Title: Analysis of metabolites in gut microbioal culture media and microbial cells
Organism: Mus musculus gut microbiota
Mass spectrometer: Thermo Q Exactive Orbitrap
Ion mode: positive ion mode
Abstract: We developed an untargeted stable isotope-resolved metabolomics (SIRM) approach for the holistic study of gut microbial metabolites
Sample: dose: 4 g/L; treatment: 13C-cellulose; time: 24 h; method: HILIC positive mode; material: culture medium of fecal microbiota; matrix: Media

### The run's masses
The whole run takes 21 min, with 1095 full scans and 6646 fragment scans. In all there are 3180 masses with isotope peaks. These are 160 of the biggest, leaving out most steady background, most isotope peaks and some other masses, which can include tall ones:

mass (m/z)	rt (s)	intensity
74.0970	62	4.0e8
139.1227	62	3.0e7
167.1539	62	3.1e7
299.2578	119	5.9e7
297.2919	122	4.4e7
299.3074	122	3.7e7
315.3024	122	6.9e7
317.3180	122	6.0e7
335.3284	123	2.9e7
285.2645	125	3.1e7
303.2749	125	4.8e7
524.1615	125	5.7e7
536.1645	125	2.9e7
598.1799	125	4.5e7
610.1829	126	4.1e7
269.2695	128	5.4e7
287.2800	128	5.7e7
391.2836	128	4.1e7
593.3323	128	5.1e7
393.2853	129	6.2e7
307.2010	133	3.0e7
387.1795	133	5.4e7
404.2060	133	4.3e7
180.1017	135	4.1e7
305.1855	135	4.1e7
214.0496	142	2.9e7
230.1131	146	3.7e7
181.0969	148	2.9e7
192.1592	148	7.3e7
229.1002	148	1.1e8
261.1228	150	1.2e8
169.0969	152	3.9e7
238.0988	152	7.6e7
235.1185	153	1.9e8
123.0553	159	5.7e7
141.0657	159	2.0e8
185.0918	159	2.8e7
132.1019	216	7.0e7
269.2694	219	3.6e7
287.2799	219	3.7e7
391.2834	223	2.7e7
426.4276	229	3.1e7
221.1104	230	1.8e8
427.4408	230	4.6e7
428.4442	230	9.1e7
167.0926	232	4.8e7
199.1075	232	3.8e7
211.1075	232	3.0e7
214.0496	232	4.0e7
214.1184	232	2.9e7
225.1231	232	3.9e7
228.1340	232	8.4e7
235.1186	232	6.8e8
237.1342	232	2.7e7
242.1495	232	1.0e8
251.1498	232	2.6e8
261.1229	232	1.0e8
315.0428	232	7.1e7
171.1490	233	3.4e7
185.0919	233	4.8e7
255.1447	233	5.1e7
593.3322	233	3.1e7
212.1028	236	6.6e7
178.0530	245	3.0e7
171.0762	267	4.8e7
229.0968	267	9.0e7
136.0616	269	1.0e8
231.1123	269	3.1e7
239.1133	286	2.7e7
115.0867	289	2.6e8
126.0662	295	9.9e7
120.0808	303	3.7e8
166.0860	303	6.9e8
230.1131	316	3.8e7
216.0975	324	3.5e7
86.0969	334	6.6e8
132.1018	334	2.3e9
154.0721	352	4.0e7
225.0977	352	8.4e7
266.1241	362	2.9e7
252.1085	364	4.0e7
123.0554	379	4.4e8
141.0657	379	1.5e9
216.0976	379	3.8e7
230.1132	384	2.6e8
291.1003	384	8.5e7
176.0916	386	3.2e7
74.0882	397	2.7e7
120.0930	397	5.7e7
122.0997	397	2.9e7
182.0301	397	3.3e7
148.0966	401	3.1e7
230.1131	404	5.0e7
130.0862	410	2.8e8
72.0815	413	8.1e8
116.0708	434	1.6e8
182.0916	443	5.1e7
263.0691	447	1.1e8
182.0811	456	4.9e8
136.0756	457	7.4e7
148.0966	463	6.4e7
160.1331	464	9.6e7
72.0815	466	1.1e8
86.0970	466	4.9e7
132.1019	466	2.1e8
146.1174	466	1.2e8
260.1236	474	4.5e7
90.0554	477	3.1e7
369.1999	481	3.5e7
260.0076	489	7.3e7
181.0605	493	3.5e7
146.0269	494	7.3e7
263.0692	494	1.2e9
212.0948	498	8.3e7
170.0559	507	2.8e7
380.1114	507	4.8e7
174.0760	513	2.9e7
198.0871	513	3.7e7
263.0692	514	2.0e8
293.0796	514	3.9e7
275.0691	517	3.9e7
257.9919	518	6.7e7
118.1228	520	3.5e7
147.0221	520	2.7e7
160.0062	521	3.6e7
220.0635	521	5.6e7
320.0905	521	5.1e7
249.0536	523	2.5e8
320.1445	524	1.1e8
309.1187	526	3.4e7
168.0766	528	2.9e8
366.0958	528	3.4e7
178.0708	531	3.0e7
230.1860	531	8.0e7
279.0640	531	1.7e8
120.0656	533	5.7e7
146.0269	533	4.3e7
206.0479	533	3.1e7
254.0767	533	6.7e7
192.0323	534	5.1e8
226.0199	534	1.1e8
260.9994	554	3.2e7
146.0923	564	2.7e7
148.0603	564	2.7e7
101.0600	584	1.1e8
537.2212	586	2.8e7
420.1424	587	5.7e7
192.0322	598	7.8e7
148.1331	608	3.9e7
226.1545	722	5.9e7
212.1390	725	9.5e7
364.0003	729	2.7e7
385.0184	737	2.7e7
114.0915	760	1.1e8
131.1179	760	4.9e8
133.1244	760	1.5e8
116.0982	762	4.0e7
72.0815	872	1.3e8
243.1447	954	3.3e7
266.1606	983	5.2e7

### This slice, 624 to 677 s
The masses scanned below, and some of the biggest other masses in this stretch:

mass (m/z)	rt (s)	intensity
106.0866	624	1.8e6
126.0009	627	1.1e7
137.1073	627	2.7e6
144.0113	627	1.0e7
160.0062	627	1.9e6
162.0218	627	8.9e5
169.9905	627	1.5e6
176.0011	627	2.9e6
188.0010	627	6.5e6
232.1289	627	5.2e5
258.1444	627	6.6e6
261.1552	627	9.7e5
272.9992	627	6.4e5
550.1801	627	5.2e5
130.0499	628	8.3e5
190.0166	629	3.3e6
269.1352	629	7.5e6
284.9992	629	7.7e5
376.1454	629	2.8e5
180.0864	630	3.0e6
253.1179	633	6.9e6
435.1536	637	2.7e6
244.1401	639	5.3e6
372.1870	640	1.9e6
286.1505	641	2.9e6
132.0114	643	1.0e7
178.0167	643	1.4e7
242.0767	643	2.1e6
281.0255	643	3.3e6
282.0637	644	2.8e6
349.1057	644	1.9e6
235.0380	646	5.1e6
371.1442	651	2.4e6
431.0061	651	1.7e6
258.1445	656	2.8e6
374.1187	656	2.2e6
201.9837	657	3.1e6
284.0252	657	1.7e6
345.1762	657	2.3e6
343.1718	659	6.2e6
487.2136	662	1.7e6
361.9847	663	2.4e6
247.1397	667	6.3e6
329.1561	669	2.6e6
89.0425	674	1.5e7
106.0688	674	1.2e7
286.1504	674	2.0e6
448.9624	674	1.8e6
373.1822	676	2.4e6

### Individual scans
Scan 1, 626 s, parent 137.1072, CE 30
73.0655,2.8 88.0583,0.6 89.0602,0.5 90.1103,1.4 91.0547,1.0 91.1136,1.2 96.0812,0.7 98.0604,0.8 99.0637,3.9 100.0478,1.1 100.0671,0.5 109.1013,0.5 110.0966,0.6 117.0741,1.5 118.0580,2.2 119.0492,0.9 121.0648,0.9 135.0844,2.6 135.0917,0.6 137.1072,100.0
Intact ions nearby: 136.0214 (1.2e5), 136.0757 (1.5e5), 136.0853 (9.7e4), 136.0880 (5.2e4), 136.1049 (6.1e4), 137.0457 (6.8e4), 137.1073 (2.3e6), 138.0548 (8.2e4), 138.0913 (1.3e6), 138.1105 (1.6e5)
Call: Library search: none. Formula: undetermined. Losses from the precursor: HCN to 110.0966. Fragments with one fitting formula: 135.0917 C8H11N2+, 110.0966 C7H12N+, 109.1013 C8H13+, 96.0812 C6H10N+, 91.0547 C7H7+. Often a marker: 91.0547 (benzyl or tropylium); isomers are possible.

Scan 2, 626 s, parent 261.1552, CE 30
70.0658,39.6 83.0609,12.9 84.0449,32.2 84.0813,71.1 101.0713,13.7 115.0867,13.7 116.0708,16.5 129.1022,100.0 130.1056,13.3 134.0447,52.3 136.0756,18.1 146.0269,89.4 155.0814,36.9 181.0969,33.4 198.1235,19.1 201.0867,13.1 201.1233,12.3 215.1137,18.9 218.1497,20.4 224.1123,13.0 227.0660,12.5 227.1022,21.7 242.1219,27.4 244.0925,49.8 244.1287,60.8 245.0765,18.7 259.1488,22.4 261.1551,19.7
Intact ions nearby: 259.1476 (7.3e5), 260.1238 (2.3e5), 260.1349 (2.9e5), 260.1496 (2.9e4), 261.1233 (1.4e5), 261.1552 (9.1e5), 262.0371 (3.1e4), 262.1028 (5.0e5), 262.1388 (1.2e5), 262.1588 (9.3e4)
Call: C10H21N4O4+; most likely C10H20N4O4 as [M+H]+. No structure assigned.
Peak assignments:
  70.0658: C4H8N+
  83.0609: C4H7N2+
  84.0449: C4H6NO+
  84.0813: C5H10N+
  101.0713: C4H9N2O+
  115.0867: C5H11N2O+
  116.0708: C5H10NO2+
  129.1022: C6H13N2O+
  134.0447: C4H8NO4+
  136.0756: C8H10NO+
  155.0814: C7H11N2O2+
  181.0969: C9H13N2O2+
  198.1235: C9H16N3O2+
  201.0867: C8H13N2O4+
  201.1233: C9H17N2O3+
  215.1137: C8H15N4O3+
  218.1497: C9H20N3O3+
  244.1287: C10H18N3O4+
  261.1551: precursor

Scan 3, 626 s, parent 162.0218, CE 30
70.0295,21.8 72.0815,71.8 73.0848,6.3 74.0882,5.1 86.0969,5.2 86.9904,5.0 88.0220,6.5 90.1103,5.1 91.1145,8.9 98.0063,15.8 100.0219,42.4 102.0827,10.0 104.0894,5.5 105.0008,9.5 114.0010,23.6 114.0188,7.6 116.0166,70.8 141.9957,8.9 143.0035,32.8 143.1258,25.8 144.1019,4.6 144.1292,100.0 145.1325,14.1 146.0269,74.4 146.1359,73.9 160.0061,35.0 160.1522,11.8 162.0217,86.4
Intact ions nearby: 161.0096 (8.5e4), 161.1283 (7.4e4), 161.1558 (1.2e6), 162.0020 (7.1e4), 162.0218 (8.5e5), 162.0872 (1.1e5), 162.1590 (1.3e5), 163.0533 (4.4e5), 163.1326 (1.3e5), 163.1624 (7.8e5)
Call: Best ion formula, uncertain: C5H8NO3S+. Possibly formed in the source.

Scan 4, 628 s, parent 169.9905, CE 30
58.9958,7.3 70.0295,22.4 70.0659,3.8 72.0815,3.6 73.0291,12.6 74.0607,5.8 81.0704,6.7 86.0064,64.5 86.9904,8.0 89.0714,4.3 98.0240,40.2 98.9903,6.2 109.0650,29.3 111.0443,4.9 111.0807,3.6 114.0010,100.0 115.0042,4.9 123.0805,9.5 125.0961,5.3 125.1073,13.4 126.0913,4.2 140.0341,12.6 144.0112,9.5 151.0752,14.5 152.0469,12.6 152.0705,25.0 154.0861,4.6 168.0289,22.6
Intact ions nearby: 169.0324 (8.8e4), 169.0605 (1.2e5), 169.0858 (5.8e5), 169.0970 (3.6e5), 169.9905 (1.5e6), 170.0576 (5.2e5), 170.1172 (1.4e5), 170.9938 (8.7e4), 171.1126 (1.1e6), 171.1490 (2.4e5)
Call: Best ion formula, uncertain: C6H4NO3S+.
Peak assignments:
  70.0295: C3H4NO+
  86.0064: C3H4NS+
  86.9904: C3H3OS+
  98.0240: C4H4NO2+
  98.9903: C4H3OS+
  114.0010: C4H4NOS+

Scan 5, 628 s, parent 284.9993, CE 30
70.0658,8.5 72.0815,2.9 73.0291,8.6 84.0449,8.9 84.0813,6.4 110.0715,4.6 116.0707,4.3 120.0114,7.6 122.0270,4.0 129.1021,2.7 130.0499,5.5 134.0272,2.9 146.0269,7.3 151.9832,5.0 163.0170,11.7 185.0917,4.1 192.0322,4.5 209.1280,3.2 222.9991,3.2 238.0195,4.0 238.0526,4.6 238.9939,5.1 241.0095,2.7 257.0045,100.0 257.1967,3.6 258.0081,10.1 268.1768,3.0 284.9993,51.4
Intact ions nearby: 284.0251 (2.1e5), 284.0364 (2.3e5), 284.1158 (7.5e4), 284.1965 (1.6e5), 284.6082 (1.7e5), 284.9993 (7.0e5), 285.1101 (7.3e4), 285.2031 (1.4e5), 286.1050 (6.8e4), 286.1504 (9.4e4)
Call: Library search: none. Formula candidates: C10H9N2O4S2+ 0.66. If right, neutral C10H8N2O4S2, [M+H]+. If C10H9N2O4S2+: assigned ions: 257.0045 C9H9N2O3S2+, 238.9939 C9H7N2O2S2+, 84.0449 C4H6NO+, 73.0291 C3H5O2+. Losses from the precursor: CO to 257.0045.

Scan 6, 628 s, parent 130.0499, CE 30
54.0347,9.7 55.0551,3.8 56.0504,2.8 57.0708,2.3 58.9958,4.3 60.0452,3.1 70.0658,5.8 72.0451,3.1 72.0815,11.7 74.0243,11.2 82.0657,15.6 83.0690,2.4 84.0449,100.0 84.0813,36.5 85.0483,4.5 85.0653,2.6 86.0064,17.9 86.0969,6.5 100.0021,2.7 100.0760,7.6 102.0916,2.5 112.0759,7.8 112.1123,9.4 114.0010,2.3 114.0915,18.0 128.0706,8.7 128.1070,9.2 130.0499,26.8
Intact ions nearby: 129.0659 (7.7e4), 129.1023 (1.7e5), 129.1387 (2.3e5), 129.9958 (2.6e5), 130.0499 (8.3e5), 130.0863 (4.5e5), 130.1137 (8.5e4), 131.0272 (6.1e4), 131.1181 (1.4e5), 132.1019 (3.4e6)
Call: Composition C5H8NO3+; not identified further. Possibly formed in the source.
Peak assignments:
  54.0347: C3H4N+
  74.0243: C2H4NO2+
  84.0449: C4H6NO+
  130.0499: precursor

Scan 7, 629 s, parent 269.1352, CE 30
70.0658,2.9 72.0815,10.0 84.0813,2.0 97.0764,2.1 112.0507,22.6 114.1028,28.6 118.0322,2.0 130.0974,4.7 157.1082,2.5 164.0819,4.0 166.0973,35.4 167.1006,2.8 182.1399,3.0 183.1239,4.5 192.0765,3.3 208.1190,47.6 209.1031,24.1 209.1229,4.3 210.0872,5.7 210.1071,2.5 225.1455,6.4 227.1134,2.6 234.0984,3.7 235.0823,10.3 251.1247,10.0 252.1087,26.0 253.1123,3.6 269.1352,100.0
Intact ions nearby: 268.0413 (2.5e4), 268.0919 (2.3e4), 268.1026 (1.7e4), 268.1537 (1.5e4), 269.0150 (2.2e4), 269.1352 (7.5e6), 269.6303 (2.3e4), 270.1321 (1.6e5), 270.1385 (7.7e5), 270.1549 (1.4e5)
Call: C10H17N6O3+; most likely C10H16N6O3 as [M+H]+. No structure assigned.
Peak assignments:
  70.0658: C4H8N+
  72.0815: C4H10N+
  84.0813: C5H10N+
  97.0764: C5H9N2+
  112.0507: C4H6N3O+
  114.1028: C5H12N3+
  130.0974: C5H12N3O+
  157.1082: C6H13N4O+
  164.0819: C8H10N3O+
  166.0973: C8H12N3O+
  182.1399: C8H16N5+
  183.1239: C8H15N4O+
  192.0765: C9H10N3O2+
  208.1190: C9H14N5O+
  209.1031: C9H13N4O2+
  210.0872: C9H12N3O3+
  225.1455: C9H17N6O+
  227.1134: C9H15N4O3+
  234.0984: C10H12N5O2+
  251.1247: C10H15N6O2+
  252.1087: C10H14N5O3+
  269.1352: precursor

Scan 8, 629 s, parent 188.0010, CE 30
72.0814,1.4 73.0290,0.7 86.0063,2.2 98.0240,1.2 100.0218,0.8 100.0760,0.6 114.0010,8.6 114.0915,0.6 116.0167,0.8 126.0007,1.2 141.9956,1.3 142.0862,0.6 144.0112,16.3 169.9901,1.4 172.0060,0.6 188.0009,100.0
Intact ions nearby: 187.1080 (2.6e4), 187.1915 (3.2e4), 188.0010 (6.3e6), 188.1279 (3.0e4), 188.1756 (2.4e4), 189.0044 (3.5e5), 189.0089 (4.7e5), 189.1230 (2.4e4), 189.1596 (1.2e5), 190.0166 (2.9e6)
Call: Composition C6H6NO4S+; not identified further.
Peak assignments:
  73.0290: C3H5O2+
  86.0063: C3H4NS+
  98.0240: C4H4NO2+
  100.0218: C4H6NS+
  114.0010: C4H4NOS+
  116.0167: C4H6NOS+
  126.0007: C5H4NOS+
  141.9956: C5H4NO2S+
  144.0112: C5H6NO2S+
  169.9901: C6H4NO3S+
  188.0009: precursor

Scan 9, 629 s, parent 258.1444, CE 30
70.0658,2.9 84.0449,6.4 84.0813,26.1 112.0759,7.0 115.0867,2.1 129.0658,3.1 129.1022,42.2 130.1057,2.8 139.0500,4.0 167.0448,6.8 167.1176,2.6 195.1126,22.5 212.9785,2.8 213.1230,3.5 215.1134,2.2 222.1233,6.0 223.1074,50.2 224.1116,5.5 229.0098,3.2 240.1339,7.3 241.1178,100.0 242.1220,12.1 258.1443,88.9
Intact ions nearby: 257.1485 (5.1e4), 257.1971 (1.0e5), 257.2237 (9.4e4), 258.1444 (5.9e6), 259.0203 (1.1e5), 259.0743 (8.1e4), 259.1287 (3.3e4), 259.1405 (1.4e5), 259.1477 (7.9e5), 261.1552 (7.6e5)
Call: Composition C11H20N3O4+; not identified further. Class: Carboxylic acids and derivatives.
Peak assignments:
  84.0449: C4H6NO+
  84.0813: C5H10N+
  112.0759: C6H10NO+
  129.1022: C6H13N2O+
  139.0500: C6H7N2O2+
  195.1126: C10H15N2O2+
  222.1233: C11H16N3O2+
  223.1074: C11H15N2O3+
  240.1339: C11H18N3O3+
  241.1178: C11H17N2O4+
  258.1443: precursor

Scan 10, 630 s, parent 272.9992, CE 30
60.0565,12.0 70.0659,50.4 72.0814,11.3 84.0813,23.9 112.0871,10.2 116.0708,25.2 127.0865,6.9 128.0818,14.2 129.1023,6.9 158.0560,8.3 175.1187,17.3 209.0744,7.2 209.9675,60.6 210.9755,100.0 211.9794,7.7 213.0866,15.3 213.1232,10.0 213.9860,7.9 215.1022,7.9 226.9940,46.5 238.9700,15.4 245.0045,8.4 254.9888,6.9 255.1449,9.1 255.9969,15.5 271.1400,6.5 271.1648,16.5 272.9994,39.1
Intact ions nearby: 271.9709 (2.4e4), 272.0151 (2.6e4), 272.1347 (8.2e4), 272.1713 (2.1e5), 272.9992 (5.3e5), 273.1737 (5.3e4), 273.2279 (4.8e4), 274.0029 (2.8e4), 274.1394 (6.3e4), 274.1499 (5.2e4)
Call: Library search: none. Formula candidates: C9H9N2O4S2+ 0.32. Losses from the precursor: CH2O2 to 226.9940. Fragments with one fitting formula: 72.0814 C4H10N+, 70.0659 C4H8N+. Often a marker: 70.0659 (proline immonium); isomers are possible.

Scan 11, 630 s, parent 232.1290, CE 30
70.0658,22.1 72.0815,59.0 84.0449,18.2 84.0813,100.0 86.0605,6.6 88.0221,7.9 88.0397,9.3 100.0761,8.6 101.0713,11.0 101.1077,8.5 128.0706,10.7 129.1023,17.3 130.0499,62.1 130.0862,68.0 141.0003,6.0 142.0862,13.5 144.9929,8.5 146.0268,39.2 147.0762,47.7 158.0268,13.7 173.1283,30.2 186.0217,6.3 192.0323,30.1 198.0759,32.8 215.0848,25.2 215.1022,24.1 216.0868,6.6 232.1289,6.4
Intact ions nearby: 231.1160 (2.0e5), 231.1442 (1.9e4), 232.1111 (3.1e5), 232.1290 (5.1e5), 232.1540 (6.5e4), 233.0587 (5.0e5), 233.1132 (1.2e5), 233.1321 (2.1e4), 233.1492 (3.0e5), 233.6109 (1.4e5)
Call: C9H18N3O4+; most likely C9H17N3O4 as [M+H]+. No structure assigned. Class: Carboxylic acids and derivatives.
Peak assignments:
  70.0658: C4H8N+
  72.0815: C4H10N+
  84.0449: C4H6NO+
  84.0813: C5H10N+
  86.0605: C4H8NO+
  88.0397: C3H6NO2+
  100.0761: C5H10NO+
  101.0713: C4H9N2O+
  101.1077: C5H13N2+
  128.0706: C6H10NO2+
  129.1023: C6H13N2O+
  130.0499: C5H8NO3+
  130.0862: C6H12NO2+
  142.0862: C7H12NO2+
  147.0762: C5H11N2O3+
  173.1283: C8H17N2O2+
  215.1022: C9H15N2O4+
Structure candidates for C9H17N3O4 [M+H]+, most likely first:
  5-amino-2-(4-aminobutanoylamino)-5-oxopentanoic acid, NCCCC(=O)NC(CCC(N)=O)C(=O)O (in silico) (0.12)
  not listed (0.88)

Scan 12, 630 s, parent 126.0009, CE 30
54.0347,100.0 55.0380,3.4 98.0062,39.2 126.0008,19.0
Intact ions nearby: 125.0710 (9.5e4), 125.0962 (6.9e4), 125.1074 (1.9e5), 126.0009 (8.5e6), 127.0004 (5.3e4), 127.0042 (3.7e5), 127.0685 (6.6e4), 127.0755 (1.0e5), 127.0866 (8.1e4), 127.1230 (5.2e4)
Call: Best ion formula, uncertain: C5H4NOS+. This ion alone may not settle the call.
Peak assignments:
  54.0347: C3H4N+
  98.0062: C4H4NS+
  126.0008: precursor

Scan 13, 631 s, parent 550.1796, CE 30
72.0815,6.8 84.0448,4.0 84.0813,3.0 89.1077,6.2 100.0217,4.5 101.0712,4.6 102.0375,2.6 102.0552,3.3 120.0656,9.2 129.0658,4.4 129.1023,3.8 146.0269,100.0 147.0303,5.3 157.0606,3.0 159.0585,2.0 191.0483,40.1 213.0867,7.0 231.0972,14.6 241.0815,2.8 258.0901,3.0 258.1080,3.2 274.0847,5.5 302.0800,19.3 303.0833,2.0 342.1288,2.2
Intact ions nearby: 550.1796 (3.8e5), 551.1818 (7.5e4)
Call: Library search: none. Formula: undetermined. Fragments with one fitting formula: 120.0656 C4H10NO3+, 89.1077 C4H13N2+, 72.0815 C4H10N+.

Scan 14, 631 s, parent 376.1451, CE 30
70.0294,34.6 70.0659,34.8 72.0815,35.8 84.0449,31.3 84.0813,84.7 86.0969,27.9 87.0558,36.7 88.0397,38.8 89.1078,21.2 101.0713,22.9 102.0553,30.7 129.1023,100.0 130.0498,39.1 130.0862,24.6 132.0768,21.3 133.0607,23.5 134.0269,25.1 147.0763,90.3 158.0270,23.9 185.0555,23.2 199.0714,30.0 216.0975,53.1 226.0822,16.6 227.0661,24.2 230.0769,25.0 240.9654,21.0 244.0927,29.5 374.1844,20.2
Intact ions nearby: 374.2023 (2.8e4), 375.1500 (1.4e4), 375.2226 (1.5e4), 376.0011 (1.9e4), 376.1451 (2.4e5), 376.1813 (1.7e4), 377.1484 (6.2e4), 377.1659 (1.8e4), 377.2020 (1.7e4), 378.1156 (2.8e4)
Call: [M+H]+ of C13H21N5O8; a weak lead is Asp-Asn-Gln, NC(=O)CCC(NC(=O)C(CC(N)=O)NC(=O)C(N)CC(=O)O)C(=O)O or something close to it. A better scan would help confirm this.
Peak assignments:
  70.0294: C3H4NO+
  70.0659: C4H8N+
  72.0815: C4H10N+
  84.0449: C4H6NO+
  84.0813: C5H10N+
  86.0969: C5H12N+
  87.0558: C3H7N2O+
  88.0397: C3H6NO2+
  89.1078: C4H13N2+
  101.0713: C4H9N2O+
  102.0553: C4H8NO2+
  129.1023: C6H13N2O+
  130.0498: C5H8NO3+
  130.0862: C6H12NO2+
  132.0768: C4H10N3O2+
  133.0607: C4H9N2O3+
  147.0763: C5H11N2O3+
  185.0555: C7H9N2O4+
  199.0714: C8H11N2O4+
  216.0975: C8H14N3O4+
  226.0822: C9H12N3O4+
  227.0661: C9H11N2O5+
  230.0769: C8H12N3O5+
  244.0927: C9H14N3O5+
Structure candidates for C13H21N5O8 [M+H]+, most likely first:
  Asp-Asn-Gln, NC(=O)CCC(NC(=O)C(CC(N)=O)NC(=O)C(N)CC(=O)O)C(=O)O (0.28)
  not listed (0.72)

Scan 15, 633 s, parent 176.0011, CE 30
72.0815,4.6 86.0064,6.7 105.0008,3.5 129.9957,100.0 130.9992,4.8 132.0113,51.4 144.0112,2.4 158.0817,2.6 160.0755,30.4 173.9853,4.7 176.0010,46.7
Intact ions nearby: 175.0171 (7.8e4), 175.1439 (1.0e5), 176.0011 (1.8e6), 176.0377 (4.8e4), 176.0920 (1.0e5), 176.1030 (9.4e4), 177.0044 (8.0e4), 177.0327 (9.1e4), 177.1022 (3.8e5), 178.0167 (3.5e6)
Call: C5H6NO4S+; most likely C5H5NO4S as [M+H]+. No structure assigned.
Peak assignments:
  86.0064: C3H4NS+
  129.9957: C4H4NO2S+
  132.0113: C4H6NO2S+
  176.0010: precursor
Structure candidates for C5H5NO4S [M+H]+, most likely first:
  4,5-dihydro-1,3-thiazole-2,4-dicarboxylic acid, O=C(O)C1=NC(C(=O)O)CS1 (0.48)
  not listed (0.52)

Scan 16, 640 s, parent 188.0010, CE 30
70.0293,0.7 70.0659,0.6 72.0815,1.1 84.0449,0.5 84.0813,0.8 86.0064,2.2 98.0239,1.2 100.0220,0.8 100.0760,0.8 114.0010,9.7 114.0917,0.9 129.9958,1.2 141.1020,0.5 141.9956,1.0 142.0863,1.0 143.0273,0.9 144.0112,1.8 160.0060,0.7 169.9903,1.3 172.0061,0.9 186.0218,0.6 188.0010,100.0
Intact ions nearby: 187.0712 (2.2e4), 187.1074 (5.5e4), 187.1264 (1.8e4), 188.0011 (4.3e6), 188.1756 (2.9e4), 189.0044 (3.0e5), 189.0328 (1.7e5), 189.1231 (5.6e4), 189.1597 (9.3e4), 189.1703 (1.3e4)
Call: Best ion formula, uncertain: C6H6NO4S+.
Peak assignments:
  70.0293: C3H4NO+
  84.0449: C4H6NO+
  86.0064: C3H4NS+
  98.0239: C4H4NO2+
  100.0220: C4H6NS+
  114.0010: C4H4NOS+
  129.9958: C4H4NO2S+
  141.9956: C5H4NO2S+
  144.0112: C5H6NO2S+
  160.0060: C5H6NO3S+
  169.9903: C6H4NO3S+
  188.0010: precursor

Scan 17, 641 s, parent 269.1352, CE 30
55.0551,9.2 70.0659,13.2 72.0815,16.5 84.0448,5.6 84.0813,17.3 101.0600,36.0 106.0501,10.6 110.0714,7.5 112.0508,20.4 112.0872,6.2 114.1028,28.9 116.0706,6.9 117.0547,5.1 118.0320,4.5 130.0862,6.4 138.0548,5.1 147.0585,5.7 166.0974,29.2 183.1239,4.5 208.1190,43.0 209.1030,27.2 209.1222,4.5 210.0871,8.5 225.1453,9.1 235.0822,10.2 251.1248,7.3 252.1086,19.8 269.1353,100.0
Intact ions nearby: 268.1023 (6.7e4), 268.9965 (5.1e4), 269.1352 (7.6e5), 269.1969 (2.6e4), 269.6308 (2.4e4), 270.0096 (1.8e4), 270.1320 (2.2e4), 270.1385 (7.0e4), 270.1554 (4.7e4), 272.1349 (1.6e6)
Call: Best ion formula, uncertain: C10H17N6O3+. A better scan would help confirm this.
Peak assignments:
  55.0551: C4H7+
  70.0659: C4H8N+
  72.0815: C4H10N+
  84.0448: C4H6NO+
  84.0813: C5H10N+
  101.0600: C5H9O2+
  106.0501: C3H8NO3+
  110.0714: C5H8N3+
  112.0508: C4H6N3O+
  112.0872: C5H10N3+
  114.1028: C5H12N3+
  116.0706: C5H10NO2+
  117.0547: C5H9O3+
  130.0862: C6H12NO2+
  138.0548: C7H8NO2+
  166.0974: C8H12N3O+
  183.1239: C8H15N4O+
  208.1190: C9H14N5O+
  209.1030: C9H13N4O2+
  210.0871: C9H12N3O3+
  225.1453: C9H17N6O+
  251.1248: C10H15N6O2+
  252.1086: C10H14N5O3+
  269.1353: precursor

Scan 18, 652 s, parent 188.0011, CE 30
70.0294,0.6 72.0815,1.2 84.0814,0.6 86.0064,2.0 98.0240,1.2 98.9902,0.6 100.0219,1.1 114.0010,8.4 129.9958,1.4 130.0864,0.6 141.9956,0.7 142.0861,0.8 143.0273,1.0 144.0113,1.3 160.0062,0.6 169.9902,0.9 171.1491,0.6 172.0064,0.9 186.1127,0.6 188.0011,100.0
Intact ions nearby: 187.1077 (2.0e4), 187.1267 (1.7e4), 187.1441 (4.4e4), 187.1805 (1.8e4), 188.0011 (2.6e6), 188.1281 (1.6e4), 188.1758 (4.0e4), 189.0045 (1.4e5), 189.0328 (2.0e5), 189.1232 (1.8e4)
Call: Best ion formula, uncertain: C6H6NO4S+.
Peak assignments:
  70.0294: C3H4NO+
  86.0064: C3H4NS+
  98.0240: C4H4NO2+
  98.9902: C4H3OS+
  100.0219: C4H6NS+
  114.0010: C4H4NOS+
  129.9958: C4H4NO2S+
  141.9956: C5H4NO2S+
  144.0113: C5H6NO2S+
  160.0062: C5H6NO3S+
  169.9902: C6H4NO3S+
  188.0011: precursor

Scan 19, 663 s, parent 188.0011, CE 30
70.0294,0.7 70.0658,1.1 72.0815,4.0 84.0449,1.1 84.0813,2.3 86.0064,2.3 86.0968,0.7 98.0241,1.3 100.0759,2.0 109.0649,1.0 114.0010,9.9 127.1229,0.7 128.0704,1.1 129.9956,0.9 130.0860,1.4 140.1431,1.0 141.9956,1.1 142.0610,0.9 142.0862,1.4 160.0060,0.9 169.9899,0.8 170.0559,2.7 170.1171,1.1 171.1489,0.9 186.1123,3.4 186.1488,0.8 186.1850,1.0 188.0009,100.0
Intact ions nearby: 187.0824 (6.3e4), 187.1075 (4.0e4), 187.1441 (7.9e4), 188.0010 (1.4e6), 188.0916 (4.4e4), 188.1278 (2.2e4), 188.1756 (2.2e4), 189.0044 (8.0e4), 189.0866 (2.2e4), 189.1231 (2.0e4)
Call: Best ion formula, uncertain: C6H6NO4S+. This ion alone may not settle the call.

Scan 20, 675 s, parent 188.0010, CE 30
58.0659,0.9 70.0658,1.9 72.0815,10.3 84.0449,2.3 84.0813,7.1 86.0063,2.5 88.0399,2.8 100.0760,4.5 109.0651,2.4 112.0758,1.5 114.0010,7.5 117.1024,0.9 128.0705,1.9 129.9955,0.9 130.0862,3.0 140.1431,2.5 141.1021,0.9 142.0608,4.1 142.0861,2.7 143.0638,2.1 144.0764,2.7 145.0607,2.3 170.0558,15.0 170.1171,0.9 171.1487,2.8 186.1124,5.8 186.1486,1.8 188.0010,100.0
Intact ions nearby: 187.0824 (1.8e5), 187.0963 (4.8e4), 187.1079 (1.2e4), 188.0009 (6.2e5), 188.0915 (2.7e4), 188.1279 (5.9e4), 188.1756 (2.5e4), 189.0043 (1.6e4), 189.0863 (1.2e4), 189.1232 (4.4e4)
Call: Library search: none. Formula: undetermined. Losses from the precursor: C2H2O3 to 114.0010. Fragments with one fitting formula: 84.0449 C4H6NO+. Often a marker: 84.0449 (glutamate or glutamine fragment); isomers are possible.

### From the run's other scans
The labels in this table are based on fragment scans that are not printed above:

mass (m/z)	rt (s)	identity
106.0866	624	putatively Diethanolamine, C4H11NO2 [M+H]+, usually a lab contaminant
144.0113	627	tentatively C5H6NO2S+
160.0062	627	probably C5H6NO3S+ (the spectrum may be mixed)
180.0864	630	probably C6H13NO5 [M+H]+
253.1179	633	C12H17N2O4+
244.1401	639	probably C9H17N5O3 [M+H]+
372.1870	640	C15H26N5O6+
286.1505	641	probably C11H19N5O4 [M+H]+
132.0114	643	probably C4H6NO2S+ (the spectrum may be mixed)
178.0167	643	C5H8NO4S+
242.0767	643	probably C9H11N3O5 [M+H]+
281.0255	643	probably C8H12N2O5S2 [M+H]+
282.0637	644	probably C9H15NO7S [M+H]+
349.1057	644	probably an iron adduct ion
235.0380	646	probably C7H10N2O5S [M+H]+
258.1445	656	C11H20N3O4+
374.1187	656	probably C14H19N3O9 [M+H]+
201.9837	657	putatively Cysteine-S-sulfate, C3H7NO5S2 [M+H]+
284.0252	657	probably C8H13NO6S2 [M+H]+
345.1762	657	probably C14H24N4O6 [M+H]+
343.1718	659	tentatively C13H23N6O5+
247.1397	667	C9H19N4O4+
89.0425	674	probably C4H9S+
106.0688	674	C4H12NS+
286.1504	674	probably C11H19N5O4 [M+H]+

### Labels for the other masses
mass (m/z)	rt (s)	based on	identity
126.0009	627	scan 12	tentatively C5H4NOS+
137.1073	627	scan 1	unknown
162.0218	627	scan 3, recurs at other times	tentatively C5H8NO3S+ (perhaps background, or a peak's tail)
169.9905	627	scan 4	tentatively C6H4NO3S+
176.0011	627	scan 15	probably C5H5NO4S [M+H]+
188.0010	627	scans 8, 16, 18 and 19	C6H6NO4S+
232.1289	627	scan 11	probably C9H17N3O4 [M+H]+
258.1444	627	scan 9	C11H20N3O4+
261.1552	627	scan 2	probably C10H20N4O4 [M+H]+
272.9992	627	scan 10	unknown
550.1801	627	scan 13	unknown
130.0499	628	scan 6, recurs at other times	C5H8NO3+ (perhaps background, or a peak's tail)
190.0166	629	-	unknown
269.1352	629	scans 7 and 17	probably C10H16N6O3 [M+H]+
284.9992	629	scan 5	unknown
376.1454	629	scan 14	tentatively Asp-Asn-Gln or an isomer, C13H21N5O8 [M+H]+
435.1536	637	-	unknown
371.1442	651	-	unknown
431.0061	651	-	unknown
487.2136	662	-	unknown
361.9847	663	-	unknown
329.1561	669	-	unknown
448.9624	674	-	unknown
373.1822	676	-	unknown